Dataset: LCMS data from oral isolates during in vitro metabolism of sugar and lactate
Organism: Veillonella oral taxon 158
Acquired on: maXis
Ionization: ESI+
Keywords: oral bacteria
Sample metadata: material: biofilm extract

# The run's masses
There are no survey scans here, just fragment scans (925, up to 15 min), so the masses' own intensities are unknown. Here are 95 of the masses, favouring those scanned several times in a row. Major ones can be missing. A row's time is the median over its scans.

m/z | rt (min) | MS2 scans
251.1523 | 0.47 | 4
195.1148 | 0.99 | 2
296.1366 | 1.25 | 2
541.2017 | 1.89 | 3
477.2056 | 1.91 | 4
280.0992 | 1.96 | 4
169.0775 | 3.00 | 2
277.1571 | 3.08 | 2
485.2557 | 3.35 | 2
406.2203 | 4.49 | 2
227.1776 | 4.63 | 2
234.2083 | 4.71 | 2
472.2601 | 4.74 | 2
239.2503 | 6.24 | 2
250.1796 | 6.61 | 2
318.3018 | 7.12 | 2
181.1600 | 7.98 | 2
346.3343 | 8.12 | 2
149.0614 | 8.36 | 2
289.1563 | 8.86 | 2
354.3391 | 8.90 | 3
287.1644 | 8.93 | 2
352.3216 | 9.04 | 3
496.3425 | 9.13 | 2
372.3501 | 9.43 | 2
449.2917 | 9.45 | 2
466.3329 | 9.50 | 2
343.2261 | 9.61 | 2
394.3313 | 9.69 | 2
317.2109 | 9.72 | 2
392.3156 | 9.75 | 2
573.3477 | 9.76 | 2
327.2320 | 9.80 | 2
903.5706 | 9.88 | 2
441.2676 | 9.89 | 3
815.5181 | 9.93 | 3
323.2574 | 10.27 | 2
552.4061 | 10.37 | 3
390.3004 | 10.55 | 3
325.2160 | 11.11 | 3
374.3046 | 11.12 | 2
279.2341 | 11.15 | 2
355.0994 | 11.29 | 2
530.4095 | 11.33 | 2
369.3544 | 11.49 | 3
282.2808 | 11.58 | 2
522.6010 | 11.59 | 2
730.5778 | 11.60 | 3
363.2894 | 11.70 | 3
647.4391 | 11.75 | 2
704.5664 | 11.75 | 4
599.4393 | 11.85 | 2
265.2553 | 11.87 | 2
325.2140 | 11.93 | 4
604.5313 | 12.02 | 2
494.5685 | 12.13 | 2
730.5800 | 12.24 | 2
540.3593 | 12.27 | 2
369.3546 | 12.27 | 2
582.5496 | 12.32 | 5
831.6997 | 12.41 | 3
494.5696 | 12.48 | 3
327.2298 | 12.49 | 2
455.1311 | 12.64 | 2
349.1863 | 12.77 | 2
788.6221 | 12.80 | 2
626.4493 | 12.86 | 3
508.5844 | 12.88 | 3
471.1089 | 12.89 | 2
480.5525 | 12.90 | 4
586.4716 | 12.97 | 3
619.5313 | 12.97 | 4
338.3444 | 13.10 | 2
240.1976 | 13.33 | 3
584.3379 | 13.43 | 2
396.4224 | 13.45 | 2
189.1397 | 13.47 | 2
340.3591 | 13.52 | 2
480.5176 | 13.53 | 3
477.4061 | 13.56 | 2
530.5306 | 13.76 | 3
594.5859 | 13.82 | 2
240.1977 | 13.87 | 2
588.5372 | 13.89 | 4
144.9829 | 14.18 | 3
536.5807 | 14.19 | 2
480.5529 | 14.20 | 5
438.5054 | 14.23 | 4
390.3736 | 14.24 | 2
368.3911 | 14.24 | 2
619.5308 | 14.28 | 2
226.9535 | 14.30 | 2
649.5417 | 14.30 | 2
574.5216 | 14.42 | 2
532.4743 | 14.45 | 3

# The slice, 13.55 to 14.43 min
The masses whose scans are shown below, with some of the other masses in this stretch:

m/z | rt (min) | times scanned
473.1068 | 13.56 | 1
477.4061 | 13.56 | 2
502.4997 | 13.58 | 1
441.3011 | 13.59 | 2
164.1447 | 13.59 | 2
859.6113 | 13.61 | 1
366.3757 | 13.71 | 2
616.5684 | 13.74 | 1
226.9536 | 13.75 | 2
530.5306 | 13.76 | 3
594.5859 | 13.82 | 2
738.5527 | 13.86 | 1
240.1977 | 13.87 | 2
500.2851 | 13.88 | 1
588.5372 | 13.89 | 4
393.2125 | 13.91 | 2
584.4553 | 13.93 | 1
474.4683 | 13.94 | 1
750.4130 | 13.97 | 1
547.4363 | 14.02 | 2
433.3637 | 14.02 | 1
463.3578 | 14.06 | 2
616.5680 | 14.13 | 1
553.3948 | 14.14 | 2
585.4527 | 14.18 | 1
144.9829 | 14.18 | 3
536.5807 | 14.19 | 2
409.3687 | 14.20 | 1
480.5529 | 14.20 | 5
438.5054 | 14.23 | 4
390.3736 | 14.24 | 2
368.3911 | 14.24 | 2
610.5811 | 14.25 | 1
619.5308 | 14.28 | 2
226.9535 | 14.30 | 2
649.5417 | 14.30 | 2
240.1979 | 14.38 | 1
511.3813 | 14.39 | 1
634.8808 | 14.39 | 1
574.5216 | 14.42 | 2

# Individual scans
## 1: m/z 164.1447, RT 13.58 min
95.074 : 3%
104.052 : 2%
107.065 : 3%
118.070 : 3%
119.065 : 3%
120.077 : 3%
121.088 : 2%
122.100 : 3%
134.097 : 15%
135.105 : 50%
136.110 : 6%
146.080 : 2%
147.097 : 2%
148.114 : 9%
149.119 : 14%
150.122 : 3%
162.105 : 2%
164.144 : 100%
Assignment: Ion C11H18N+, likely [M+H]+ of C11H17N; structure open. A better scan would help confirm this. Estimated probability 0.83.
Annotated peaks:
  m/z 164.144 C11H18N+ (precursor)
  m/z 134.097 C9H12N+ (C2H6 lost)

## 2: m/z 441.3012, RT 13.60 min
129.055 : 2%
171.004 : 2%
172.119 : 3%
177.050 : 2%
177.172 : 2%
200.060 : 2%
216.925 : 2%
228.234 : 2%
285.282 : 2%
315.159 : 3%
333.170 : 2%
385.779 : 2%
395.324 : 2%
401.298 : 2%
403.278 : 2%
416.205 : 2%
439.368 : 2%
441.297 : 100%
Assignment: The ion is C26H42NaO4+. This ion alone may not settle the call.

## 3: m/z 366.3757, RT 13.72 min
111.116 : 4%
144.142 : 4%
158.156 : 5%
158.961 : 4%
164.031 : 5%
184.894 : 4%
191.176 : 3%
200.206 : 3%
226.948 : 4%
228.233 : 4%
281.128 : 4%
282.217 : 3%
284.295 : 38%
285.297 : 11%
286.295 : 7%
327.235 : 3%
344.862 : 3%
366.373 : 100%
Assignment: The ion is C24H48NO+.

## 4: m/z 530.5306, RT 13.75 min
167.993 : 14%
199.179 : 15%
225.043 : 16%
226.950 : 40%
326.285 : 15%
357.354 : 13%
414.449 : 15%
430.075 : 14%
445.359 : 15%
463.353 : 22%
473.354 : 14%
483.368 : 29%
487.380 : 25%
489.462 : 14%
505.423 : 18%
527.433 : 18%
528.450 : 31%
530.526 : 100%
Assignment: Ion formula probably C34H69NNaO+. This ion alone may not settle the call. Some main peaks are unassigned, so the spectrum may be mixed.

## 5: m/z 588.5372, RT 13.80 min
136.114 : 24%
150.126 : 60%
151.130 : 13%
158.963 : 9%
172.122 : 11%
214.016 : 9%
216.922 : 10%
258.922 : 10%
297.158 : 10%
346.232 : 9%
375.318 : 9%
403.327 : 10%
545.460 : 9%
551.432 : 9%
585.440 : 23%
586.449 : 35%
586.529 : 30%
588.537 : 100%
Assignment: The ion is C36H71NNaO3+. This ion alone may not settle the call.

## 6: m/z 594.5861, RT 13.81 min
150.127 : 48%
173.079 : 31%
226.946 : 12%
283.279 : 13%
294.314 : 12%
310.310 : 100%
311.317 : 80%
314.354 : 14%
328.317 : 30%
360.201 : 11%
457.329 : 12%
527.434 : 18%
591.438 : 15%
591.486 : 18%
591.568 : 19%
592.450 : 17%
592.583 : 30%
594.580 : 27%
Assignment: Ion formula probably C38H76NO3+.

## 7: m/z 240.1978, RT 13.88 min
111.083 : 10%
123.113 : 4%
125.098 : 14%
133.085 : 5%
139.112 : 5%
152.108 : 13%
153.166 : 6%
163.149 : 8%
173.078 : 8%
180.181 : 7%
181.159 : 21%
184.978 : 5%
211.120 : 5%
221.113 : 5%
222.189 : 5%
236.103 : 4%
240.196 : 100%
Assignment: Ion formula probably C14H26NO2+.

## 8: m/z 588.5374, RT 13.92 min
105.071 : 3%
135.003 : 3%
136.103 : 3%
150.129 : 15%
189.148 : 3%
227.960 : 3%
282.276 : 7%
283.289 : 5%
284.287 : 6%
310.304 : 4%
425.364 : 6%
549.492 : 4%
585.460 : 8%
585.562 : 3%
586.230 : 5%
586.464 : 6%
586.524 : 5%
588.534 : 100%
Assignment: Ion formula probably C36H71NNaO3+. This ion alone may not settle the call.

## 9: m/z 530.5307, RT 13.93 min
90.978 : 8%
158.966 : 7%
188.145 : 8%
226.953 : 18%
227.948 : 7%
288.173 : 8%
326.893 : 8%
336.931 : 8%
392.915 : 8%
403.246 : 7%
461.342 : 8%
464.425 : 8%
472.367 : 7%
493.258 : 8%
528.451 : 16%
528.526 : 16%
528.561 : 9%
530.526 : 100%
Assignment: Ion formula probably C34H69NNaO+. This ion alone may not settle the call.

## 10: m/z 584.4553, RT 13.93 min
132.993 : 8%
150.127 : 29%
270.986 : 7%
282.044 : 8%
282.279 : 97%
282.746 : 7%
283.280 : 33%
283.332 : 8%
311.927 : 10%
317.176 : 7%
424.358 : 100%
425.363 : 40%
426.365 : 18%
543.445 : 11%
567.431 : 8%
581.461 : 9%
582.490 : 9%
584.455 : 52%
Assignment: Formula candidates: C33H62NO7+ 0.90. The first would be C33H61NO7 as [M+H]+. Under C33H62NO7+: peaks explained: 567.431 C33H59O7+, 317.176 C19H25O4+, 283.332 C20H43+, 282.279 C18H36NO+, 150.127 C10H16N+. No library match.

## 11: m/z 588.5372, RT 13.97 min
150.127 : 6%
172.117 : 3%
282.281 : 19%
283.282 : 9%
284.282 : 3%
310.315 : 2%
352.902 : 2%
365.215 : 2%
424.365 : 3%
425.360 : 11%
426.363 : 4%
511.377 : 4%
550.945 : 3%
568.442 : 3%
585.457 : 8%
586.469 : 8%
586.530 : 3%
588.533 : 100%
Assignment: Tentatively the lipid Cer 38:3;O3 (C38H71NO4, [M+H-H2O]+).

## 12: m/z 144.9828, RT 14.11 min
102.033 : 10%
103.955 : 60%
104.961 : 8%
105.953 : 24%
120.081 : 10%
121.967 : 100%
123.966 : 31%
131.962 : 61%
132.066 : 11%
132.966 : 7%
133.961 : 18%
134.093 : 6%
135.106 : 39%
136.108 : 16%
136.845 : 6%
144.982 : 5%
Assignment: Reads as inorganic or metal-containing ion. Estimated probability 0.80.

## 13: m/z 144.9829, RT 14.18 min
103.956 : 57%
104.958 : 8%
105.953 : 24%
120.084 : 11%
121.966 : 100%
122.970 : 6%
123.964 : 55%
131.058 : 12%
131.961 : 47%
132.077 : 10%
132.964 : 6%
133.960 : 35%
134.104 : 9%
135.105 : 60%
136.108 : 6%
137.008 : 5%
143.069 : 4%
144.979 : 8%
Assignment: Reads as inorganic or metal-containing ion. Estimated probability 0.80.

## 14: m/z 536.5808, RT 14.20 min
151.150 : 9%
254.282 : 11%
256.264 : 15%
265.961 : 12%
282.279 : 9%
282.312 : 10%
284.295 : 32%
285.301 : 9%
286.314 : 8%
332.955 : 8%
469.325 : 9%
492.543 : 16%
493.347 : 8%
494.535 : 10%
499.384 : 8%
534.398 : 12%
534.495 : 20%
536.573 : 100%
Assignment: Ion formula probably C36H74NO+. A better scan would help confirm this.

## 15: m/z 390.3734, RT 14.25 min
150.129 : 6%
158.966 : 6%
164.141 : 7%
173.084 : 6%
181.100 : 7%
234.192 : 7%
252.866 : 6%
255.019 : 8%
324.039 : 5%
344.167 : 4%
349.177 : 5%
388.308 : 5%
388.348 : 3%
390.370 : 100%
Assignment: Ion formula probably C24H49NNaO+. This ion alone may not settle the call.

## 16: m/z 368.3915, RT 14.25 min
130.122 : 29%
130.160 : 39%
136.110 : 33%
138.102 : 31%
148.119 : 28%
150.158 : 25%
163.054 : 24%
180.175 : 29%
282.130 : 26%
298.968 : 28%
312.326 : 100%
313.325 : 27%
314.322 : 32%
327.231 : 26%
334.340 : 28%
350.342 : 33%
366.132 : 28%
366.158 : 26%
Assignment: Ion formula probably C24H50NO+. A better scan would help confirm this.

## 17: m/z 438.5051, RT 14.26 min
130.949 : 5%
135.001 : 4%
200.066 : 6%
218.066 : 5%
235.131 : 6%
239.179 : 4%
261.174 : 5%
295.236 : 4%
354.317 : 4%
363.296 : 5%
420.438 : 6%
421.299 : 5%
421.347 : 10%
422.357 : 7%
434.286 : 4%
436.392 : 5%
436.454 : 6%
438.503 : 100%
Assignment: Ion formula probably C30H64N+. A better scan would help confirm this.

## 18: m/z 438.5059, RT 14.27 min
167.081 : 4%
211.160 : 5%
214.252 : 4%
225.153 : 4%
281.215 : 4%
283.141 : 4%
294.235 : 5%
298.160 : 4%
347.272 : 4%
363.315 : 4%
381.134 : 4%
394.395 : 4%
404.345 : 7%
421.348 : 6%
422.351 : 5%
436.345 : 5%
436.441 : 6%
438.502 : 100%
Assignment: Ion formula probably C30H64N+. A better scan would help confirm this.

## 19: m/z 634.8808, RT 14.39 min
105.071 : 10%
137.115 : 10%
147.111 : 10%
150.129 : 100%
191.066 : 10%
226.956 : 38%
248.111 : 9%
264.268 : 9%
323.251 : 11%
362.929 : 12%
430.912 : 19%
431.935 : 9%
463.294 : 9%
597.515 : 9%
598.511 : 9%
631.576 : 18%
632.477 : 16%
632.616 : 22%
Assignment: Low-mass fragments fit 150.129 C10H16N+, 147.111 C6H15N2O2+. Formula: undetermined. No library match.

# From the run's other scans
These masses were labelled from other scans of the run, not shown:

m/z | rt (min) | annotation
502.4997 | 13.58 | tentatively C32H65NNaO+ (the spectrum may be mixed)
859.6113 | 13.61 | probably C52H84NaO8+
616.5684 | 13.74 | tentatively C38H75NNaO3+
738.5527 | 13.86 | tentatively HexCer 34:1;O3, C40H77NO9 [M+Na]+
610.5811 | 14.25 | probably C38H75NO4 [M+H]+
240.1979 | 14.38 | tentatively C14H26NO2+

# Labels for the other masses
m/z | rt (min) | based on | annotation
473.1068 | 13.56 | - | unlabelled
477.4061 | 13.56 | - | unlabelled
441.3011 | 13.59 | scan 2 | probably C26H42NaO4+
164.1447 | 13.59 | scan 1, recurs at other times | probably C11H17N [M+H]+ (perhaps background, or a peak's tail)
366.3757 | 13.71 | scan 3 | probably C24H48NO+
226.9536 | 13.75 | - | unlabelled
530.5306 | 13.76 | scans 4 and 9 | tentatively C34H69NNaO+ (the spectrum may be mixed)
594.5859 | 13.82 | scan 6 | tentatively C38H76NO3+
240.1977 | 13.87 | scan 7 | tentatively C14H26NO2+
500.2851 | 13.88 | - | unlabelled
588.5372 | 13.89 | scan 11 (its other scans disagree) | tentatively Cer 38:3;O3, C38H71NO4 [M+H-H2O]+
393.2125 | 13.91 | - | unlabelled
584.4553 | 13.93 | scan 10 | unlabelled
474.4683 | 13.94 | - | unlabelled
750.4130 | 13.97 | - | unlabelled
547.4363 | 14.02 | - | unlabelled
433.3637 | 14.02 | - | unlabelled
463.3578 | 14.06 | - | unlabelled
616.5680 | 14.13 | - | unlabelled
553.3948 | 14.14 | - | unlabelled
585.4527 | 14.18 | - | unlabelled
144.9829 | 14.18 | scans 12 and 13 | probably an inorganic or metal-containing ion
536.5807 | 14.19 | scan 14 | tentatively C36H74NO+
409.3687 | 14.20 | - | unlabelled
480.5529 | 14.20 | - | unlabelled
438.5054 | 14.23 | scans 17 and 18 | tentatively C30H64N+
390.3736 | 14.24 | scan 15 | tentatively C24H49NNaO+
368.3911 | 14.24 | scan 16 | tentatively C24H50NO+
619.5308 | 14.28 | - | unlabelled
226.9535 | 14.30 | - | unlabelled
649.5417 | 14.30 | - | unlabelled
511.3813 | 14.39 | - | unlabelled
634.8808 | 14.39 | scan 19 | unlabelled
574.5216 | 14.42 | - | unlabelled